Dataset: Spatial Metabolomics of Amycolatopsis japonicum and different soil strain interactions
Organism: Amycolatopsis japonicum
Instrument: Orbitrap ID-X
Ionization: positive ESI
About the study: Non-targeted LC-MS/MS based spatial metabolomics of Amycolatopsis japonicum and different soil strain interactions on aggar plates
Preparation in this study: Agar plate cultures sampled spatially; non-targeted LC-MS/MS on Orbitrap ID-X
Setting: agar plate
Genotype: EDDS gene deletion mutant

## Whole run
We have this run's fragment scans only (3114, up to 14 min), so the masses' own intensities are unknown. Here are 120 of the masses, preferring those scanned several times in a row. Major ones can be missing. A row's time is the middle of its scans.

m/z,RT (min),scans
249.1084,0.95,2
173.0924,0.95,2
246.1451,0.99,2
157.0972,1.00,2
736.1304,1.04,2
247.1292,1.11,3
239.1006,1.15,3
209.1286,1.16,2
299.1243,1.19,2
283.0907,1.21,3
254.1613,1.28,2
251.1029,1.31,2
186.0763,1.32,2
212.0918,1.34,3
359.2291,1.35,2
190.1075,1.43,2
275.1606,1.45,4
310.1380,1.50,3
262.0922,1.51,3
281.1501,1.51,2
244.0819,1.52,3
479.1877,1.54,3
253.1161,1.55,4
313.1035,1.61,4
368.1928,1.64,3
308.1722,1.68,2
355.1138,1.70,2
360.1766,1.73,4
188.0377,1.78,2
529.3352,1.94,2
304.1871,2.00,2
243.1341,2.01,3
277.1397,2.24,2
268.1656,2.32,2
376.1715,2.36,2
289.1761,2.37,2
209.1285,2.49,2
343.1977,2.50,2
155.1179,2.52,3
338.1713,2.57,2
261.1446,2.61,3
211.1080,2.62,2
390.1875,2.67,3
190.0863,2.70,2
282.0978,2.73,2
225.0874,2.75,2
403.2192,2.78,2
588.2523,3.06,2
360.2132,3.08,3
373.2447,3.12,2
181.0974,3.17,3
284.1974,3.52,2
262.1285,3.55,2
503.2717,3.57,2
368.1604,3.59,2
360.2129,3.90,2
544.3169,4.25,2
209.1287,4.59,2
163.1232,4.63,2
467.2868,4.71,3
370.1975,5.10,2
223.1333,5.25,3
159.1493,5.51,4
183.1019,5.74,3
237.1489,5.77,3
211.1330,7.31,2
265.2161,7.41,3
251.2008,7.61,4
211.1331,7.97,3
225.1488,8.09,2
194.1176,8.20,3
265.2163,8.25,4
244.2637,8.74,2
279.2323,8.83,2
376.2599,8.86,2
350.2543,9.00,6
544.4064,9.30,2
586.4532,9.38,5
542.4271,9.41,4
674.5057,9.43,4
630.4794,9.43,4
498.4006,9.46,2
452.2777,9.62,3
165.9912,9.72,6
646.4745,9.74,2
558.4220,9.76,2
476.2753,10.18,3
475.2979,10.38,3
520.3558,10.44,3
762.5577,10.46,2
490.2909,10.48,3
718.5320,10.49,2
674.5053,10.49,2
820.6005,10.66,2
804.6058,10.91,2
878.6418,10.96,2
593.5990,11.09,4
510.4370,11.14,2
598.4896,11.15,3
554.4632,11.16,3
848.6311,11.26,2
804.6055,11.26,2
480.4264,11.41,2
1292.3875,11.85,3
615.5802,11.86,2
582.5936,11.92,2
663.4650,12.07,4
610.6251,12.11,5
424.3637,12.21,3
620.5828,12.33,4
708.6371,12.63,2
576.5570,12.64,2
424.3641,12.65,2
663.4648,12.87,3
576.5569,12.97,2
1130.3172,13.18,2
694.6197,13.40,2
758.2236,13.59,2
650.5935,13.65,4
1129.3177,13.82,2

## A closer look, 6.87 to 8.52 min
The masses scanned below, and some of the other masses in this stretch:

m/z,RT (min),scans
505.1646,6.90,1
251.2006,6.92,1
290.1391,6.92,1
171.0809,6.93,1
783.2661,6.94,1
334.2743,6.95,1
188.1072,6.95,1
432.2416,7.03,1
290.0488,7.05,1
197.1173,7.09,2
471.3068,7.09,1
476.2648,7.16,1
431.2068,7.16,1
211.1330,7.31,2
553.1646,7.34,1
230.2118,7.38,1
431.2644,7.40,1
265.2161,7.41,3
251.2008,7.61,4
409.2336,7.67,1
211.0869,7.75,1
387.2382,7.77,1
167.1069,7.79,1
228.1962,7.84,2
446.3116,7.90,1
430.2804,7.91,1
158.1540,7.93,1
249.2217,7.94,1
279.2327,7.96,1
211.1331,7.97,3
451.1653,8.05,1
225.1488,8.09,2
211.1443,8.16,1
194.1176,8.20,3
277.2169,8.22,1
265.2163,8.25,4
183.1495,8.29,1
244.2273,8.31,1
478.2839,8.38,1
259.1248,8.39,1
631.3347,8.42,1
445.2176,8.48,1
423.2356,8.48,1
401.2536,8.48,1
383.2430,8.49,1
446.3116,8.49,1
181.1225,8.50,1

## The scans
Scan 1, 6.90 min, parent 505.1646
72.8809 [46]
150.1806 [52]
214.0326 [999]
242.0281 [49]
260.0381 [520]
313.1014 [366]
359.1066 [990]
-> Losses from the precursor: C6H10O4 to 359.1066. Candidate ion formulas, none certain: C24H29N2O8S+ 0.29.

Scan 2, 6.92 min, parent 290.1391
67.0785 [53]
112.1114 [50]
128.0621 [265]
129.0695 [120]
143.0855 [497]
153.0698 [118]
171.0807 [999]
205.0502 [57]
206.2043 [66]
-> Ion formula C16H20NO4+; adduct and structure open. Estimated probability 1.00.
Peak formulas, by exact mass: 112.1114 C7H14N+ (loss of C9H6O4); 128.0621 C10H8+•; 129.0695 C10H9+ (loss of C6H11NO4); 143.0855 C11H11+ (loss of C5H9NO4); 153.0698 C12H9+ (loss of C4H11NO4); 171.0807 C12H11O+ (loss of C4H9NO3); 205.0502 C11H9O4+ (loss of C5H11N)

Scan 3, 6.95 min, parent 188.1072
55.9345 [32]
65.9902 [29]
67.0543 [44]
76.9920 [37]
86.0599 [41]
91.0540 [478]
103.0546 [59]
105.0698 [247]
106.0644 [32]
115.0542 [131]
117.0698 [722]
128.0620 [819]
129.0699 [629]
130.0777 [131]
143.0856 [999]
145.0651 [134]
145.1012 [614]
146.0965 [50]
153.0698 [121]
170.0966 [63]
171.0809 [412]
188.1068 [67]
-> Ion formula C12H14NO+; adduct and structure open. Estimated probability 0.99.
Peak formulas, by exact mass: 67.0543 C5H7+ (loss of C7H7NO); 86.0599 C4H8NO+ (loss of C8H6); 91.0540 C7H7+ (loss of C5H7NO); 103.0546 C8H7+ (loss of C4H7NO); 105.0698 C8H9+ (loss of C4H5NO); 115.0542 C9H7+ (loss of C3H7NO); 117.0698 C9H9+ (loss of C3H5NO); 128.0620 C10H8+•; 129.0699 C10H9+ (loss of C2H5NO); 130.0777 C10H10+•; 143.0856 C11H11+ (loss of CH3NO); 145.0651 C10H9O+ (loss of C2H5N); 145.1012 C11H13+ (loss of HNCO); 146.0965 C10H12N+ (loss of C2H2O); 153.0698 C12H9+ (loss of H2O + NH3); 170.0966 C12H12N+ (loss of H2O); 171.0809 C12H11O+ (loss of NH3); 188.1068 C12H14NO+ precursor

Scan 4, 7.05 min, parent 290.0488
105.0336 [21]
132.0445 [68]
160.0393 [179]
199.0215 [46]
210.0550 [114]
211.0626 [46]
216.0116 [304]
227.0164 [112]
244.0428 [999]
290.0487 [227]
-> Ion C14H12NO4S+, likely [M+H]+ of C14H11NO4S; structure open. Estimated probability 0.86.
Peak formulas, by exact mass: 132.0445 C8H6NO+ (loss of C6H6O3S); 160.0393 C9H6NO2+ (loss of C5H6O2S); 199.0215 C12H7OS+ (loss of C2H5NO3); 210.0550 C13H8NO2+ (loss of CH4O2S); 216.0116 C11H6NO2S+ (loss of C3H6O2); 227.0164 C13H7O2S+ (loss of CH5NO2); 244.0428 C13H10NO2S+ (loss of CH2O2); 290.0487 C14H12NO4S+ precursor

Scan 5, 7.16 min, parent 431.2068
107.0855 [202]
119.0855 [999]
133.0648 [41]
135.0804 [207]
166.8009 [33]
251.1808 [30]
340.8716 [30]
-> Ion formula C24H31O7+; adduct and structure open. Estimated probability 0.98.
Peak formulas, by exact mass: 107.0855 C8H11+; 119.0855 C9H11+; 133.0648 C9H9O+; 135.0804 C9H11O+

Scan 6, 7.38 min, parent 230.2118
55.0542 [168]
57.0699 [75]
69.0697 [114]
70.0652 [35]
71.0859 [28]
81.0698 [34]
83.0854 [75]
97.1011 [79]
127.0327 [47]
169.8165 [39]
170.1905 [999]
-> Ion C13H28NO2+, likely [M+H]+ of C13H27NO2; structure open. Estimated probability 0.98. Likely class: Carboxylic acids and derivatives.
Peak formulas, by exact mass: 55.0542 C4H7+ (loss of C9H21NO2); 57.0699 C4H9+ (loss of C9H19NO2); 69.0697 C5H9+ (loss of C8H19NO2); 83.0854 C6H11+ (loss of C7H17NO2); 97.1011 C7H13+ (loss of C6H15NO2); 170.1905 C11H24N+ (loss of C2H4O2)

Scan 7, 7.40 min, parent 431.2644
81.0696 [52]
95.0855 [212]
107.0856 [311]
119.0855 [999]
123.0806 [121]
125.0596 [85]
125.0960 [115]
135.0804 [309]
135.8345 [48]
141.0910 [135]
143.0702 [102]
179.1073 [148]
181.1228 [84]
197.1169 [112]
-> Candidate ion formulas, none certain: C22H39O8+ 0.90. The first would be C22H38O8 as [M+H]+. Under C22H39O8+: assigned ions: 197.1169 C11H17O3+, 181.1228 C11H17O2+, 179.1073 C11H15O2+, 143.0702 C7H11O3+, 141.0910 C8H13O2+, 135.0804 C9H11O+, 125.0960 C8H13O+, 125.0596 C7H9O2+, 123.0806 C8H11O+, 119.0855 C9H11+, 107.0856 C8H11+, 95.0855 C7H11+, 81.0696 C6H9+.

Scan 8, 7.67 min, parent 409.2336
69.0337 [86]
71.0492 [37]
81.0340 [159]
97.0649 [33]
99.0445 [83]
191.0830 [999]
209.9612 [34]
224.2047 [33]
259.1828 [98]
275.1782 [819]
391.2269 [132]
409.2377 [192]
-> Small ions: 99.0445 C5H7O2+, 81.0340 C5H5O+, 69.0337 C4H5O+.

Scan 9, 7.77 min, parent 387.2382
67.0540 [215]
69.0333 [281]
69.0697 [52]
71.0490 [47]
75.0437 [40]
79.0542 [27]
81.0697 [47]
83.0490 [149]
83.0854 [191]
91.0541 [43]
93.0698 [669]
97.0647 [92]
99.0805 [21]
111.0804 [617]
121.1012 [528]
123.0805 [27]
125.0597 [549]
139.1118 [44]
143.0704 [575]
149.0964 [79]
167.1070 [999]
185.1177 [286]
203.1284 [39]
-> Putatively 2-[5-[2-[2-[5-(2-hydroxypropyl)oxolan-2-yl]propanoyloxy]propyl]oxolan-2-yl]propanoic acid (C20H34O7, [M+H]+): CC(O)CC1CCC(C(C)C(=O)OC(C)CC2CCC(C(C)C(=O)O)O2)O1. Belongs to Carboxylic acids and derivatives.
Peak formulas, by exact mass: 67.0540 C5H7+; 69.0333 C4H5O+; 69.0697 C5H9+; 71.0490 C4H7O+; 75.0437 C3H7O2+; 81.0697 C6H9+; 83.0490 C5H7O+; 83.0854 C6H11+; 93.0698 C7H9+; 97.0647 C6H9O+; 111.0804 C7H11O+; 121.1012 C9H13+; 123.0805 C8H11O+; 125.0597 C7H9O2+; 139.1118 C9H15O+; 143.0704 C7H11O3+; 149.0964 C10H13O+; 167.1070 C10H15O2+; 185.1177 C10H17O3+; 203.1284 C10H19O4+ (loss of C10H16O3)

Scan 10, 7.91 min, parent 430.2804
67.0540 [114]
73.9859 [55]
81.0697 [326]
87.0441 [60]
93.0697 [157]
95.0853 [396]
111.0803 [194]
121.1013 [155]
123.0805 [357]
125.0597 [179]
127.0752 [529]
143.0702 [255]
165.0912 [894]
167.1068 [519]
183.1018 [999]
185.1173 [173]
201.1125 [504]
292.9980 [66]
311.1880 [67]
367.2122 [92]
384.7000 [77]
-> Tentative composition C22H40NO7+. Estimated probability 0.89.
Peak formulas, by exact mass: 67.0540 C5H7+; 81.0697 C6H9+; 87.0441 C4H7O2+; 93.0697 C7H9+; 95.0853 C7H11+; 111.0803 C7H11O+; 121.1013 C9H13+; 123.0805 C8H11O+; 125.0597 C7H9O2+; 127.0752 C7H11O2+; 143.0702 C7H11O3+; 165.0912 C10H13O2+; 167.1068 C10H15O2+; 183.1018 C10H15O3+; 185.1173 C10H17O3+; 201.1125 C10H17O4+; 367.2122 C20H31O6+

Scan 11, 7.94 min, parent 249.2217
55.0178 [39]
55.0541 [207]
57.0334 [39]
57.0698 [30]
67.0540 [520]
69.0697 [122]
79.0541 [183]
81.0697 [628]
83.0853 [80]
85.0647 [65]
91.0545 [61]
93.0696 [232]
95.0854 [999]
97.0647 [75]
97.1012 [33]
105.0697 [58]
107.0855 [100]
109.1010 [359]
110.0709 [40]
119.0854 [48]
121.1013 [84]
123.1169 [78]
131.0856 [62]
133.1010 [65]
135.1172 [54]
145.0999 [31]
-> Ion formula C17H29O+; adduct and structure open. Estimated probability 1.00.
Peak formulas, by exact mass: 55.0541 C4H7+ (loss of C13H22O); 67.0540 C5H7+ (loss of C12H22O); 69.0697 C5H9+ (loss of C12H20O); 79.0541 C6H7+ (loss of C11H22O); 81.0697 C6H9+ (loss of C11H20O); 83.0853 C6H11+ (loss of C11H18O); 85.0647 C5H9O+ (loss of C12H20); 91.0545 C7H7+ (loss of C10H22O); 93.0696 C7H9+ (loss of C10H20O); 95.0854 C7H11+ (loss of C10H18O); 97.0647 C6H9O+ (loss of C11H20); 105.0697 C8H9+ (loss of C9H20O); 107.0855 C8H11+ (loss of C9H18O); 109.1010 C8H13+ (loss of C9H16O); 119.0854 C9H11+ (loss of C8H18O); 121.1013 C9H13+ (loss of C8H16O); 123.1169 C9H15+ (loss of C8H14O); 131.0856 C10H11+; 133.1010 C10H13+ (loss of C7H16O); 135.1172 C10H15+ (loss of C7H14O)

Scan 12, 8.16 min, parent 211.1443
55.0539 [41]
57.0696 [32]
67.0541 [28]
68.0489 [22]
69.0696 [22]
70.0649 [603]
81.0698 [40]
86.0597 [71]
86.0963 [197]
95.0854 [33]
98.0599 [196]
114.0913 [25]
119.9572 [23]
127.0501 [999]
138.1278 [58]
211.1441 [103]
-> Ion C11H19N2O2+, likely [M+H]+ of C11H18N2O2; structure open. Estimated probability 0.99. Likely class: Carboxylic acids and derivatives.
Peak formulas, by exact mass: 55.0539 C4H7+ (loss of C7H12N2O2); 70.0649 C4H8N+ (loss of C7H11NO2); 81.0698 C6H9+ (loss of C5H10N2O2); 86.0597 C4H8NO+ (loss of C7H11NO); 86.0963 C5H12N+ (loss of C6H7NO2); 98.0599 C5H8NO+ (loss of C6H11NO); 127.0501 C5H7N2O2+ (loss of C6H12); 138.1278 C9H16N+ (loss of C2H3NO2); 211.1441 C11H19N2O2+ precursor
Structure candidates for C11H18N2O2 [M+H]+, most likely first: Cyclo(proline-leucine), CC(C)CC1NC(=O)C2CCCN2C1=O, p=17%; something else, p=83%

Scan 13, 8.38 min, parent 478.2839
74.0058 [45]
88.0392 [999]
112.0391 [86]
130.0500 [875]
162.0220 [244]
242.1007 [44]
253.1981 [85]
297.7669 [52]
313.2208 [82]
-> Small ions: 130.0500 C5H8NO3+, 112.0391 C5H6NO2+, 88.0392 C3H6NO2+. Candidate ion formulas, none certain: C23H44NO7S+ 0.37.

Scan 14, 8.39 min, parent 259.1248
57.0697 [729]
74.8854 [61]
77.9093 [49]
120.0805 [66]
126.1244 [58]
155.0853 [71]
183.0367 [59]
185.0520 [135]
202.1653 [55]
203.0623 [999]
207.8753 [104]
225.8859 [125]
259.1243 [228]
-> Losses from the precursor: C4H8 to 203.0623. Small ions: 155.0853 C12H11+, 120.0805 C8H10N+, 57.0697 C4H9+. Candidate ion formulas, none certain: C17H20Cl+ 0.45.

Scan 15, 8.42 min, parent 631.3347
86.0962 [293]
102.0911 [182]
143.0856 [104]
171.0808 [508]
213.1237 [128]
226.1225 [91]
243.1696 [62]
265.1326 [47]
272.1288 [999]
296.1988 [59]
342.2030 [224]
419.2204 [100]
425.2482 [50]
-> Small ions: 143.0856 C11H11+, 102.0911 C5H12NO+, 86.0962 C5H12N+. Candidate ion formulas, none certain: C32H47N4O9+ 0.09.

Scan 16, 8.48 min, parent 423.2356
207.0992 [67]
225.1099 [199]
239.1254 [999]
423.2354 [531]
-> [M+Na]+, C21H36O7, O=C(O)C(C)C1CCC(CC(C)OC(=O)C(C)C2CCC(CC(O)CC)O2)O1, Bonactin [level 2] Stereochemistry is not determined. Class: Organic acids and derivatives > Carboxylic acids and derivatives.
Peak formulas, by exact mass: 207.0992 C10H16NaO3+; 225.1099 C10H18NaO4+ (loss of C11H18O3); 239.1254 C11H20NaO4+ (loss of C10H16O3); 423.2354 C21H36NaO7+ precursor

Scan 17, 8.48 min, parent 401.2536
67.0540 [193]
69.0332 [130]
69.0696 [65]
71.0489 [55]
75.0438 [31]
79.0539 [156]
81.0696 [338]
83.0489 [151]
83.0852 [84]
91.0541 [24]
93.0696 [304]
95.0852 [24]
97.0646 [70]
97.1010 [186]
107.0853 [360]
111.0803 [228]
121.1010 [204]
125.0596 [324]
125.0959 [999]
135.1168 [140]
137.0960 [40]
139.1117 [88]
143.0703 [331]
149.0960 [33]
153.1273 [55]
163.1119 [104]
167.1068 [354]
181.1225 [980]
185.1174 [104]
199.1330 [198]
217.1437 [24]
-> Appears at about the same time as scan 16, and together they fit one molecule, C21H36O7, as [M+Na]+ there and [M+H]+ here. So this ion is probably C21H37O7+.
Peak formulas, by exact mass: 67.0540 C5H7+; 69.0332 C4H5O+; 69.0696 C5H9+; 71.0489 C4H7O+; 79.0539 C6H7+; 81.0696 C6H9+; 83.0489 C5H7O+; 83.0852 C6H11+; 93.0696 C7H9+; 97.0646 C6H9O+; 97.1010 C7H13+; 107.0853 C8H11+; 111.0803 C7H11O+; 121.1010 C9H13+; 125.0596 C7H9O2+; 125.0959 C8H13O+; 135.1168 C10H15+; 137.0960 C9H13O+; 139.1117 C9H15O+; 143.0703 C7H11O3+; 153.1273 C10H17O+; 163.1119 C11H15O+; 167.1068 C10H15O2+; 181.1225 C11H17O2+; 185.1174 C10H17O3+; 199.1330 C11H19O3+
Structure candidates for C21H36O7 [M+H]+, most likely first: Bonactin, CCC(O)CC1CCC(C(C)C(=O)OC(C)CC2CCC(C(C)C(=O)O)O2)O1, p=47%; Feigrisolide C, CCC(O)CC1CCC(O)C(C)C(=O)OC(C)CC2CCC(O2)C(C)C(=O)O1, p=16%; homononactyl nonactate, CCC(CC1CCC(C(C)C(=O)O)O1)OC(=O)C(C)C1CCC(CC(C)O)O1, p=11%; something else, p=26%

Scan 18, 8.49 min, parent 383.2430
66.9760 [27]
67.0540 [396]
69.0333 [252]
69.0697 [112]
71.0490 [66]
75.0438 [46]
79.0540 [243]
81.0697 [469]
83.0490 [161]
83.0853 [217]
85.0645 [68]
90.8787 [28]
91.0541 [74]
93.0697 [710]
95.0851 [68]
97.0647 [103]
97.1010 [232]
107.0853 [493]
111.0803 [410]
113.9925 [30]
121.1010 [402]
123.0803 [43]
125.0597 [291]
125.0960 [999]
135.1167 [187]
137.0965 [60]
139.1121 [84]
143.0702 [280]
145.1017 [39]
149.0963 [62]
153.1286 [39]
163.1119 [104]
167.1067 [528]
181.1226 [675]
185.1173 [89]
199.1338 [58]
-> Ion C21H35O6+, likely [M+H]+ of C21H34O6; structure open. Estimated probability 0.96. Likely class: Carboxylic acids and derivatives.
Peak formulas, by exact mass: 67.0540 C5H7+; 69.0333 C4H5O+; 69.0697 C5H9+; 71.0490 C4H7O+; 75.0438 C3H7O2+; 79.0540 C6H7+; 81.0697 C6H9+; 83.0490 C5H7O+; 83.0853 C6H11+; 85.0645 C5H9O+; 91.0541 C7H7+; 93.0697 C7H9+; 95.0851 C7H11+; 97.0647 C6H9O+; 97.1010 C7H13+; 107.0853 C8H11+; 111.0803 C7H11O+; 121.1010 C9H13+; 123.0803 C8H11O+; 125.0597 C7H9O2+; 125.0960 C8H13O+; 135.1167 C10H15+; 137.0965 C9H13O+; 139.1121 C9H15O+; 143.0702 C7H11O3+; 149.0963 C10H13O+; 163.1119 C11H15O+; 167.1067 C10H15O2+; 181.1226 C11H17O2+; 185.1173 C10H17O3+ (loss of C11H18O3); 199.1338 C11H19O3+ (loss of C10H16O3)

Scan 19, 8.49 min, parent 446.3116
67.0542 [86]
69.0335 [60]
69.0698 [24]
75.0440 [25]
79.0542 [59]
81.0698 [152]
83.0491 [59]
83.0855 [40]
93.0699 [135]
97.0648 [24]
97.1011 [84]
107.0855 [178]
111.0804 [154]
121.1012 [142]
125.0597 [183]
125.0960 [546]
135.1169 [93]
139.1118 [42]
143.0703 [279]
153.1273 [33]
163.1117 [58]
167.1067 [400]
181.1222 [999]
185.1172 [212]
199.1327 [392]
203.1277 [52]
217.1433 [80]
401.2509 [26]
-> Level 3: related to the [M+NH4]+ ion of Bonactin, CCC(O)CC1CCC(C(C)C(=O)OC(C)CC2CCC(C(C)C(=O)O)O2)O1, with +C2H4 (+28.0313 Da). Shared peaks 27, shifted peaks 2. Ion C23H44NO7+, neutral C23H40O7.
Peak formulas, by exact mass: 79.0542 C6H7+; 81.0698 C6H9+; 83.0491 C5H7O+; 83.0855 C6H11+; 93.0699 C7H9+; 97.0648 C6H9O+; 97.1011 C7H13+; 107.0855 C8H11+; 111.0804 C7H11O+; 121.1012 C9H13+; 125.0597 C7H9O2+; 125.0960 C8H13O+; 135.1169 C10H15+; 139.1118 C9H15O+; 143.0703 C7H11O3+; 153.1273 C10H17O+; 163.1117 C11H15O+; 167.1067 C10H15O2+; 181.1222 C11H17O2+; 185.1172 C10H17O3+; 199.1327 C11H19O3+; 203.1277 C10H19O4+; 217.1433 C11H21O4+

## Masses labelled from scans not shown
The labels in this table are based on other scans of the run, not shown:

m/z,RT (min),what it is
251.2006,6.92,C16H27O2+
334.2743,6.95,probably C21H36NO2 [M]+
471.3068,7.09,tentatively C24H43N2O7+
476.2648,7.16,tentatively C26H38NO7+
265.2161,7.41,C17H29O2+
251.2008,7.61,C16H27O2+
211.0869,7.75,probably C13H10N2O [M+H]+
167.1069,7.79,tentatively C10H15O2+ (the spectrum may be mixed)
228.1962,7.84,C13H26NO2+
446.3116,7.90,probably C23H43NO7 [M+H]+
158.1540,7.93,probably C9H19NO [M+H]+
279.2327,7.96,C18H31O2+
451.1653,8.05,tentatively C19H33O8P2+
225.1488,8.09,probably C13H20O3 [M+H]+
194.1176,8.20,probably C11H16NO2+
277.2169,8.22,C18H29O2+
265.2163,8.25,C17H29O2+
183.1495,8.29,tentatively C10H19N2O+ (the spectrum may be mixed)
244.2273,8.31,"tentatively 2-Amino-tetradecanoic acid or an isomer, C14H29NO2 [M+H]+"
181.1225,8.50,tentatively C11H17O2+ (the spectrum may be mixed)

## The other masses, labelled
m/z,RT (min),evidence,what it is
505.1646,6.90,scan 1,unassigned
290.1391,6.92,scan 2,C16H20NO4+
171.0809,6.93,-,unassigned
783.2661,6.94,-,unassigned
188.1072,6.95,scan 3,C12H14NO+
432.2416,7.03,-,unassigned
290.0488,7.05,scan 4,probably C14H11NO4S [M+H]+
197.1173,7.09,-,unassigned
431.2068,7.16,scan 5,C24H31O7+
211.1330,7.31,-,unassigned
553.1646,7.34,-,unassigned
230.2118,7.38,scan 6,probably C13H27NO2 [M+H]+
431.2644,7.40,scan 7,unassigned
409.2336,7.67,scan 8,unassigned
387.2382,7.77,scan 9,"putatively 2-[5-[2-[2-[5-(2-hydroxypropyl)oxolan-2-yl]propanoyloxy]propyl]oxolan-2-yl]propanoic acid, C20H34O7 [M+H]+"
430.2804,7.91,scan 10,tentatively C22H40NO7+
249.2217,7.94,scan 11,C17H29O+
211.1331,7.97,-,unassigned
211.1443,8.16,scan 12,probably C11H18N2O2 [M+H]+
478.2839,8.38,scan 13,unassigned
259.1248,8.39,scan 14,unassigned
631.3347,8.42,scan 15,unassigned
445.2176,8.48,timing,probably [M+2Na-H]+ of the molecule that gives 423.2356 (putatively Bonactin)
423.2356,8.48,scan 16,"putatively Bonactin, C21H36O7 [M+Na]+"
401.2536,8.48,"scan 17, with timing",probably [M+H]+ of the molecule that gives 423.2356 (putatively Bonactin)
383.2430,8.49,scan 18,probably C21H34O6 [M+H]+
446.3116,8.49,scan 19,probably C23H40O7 [M+NH4]+

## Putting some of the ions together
- At 8.48 min, 3 masses probably come from one molecule, putatively Bonactin (C21H36O7): 423.2356 [M+Na]+, 401.2536 [M+H]+ and 445.2176 [M+2Na-H]+.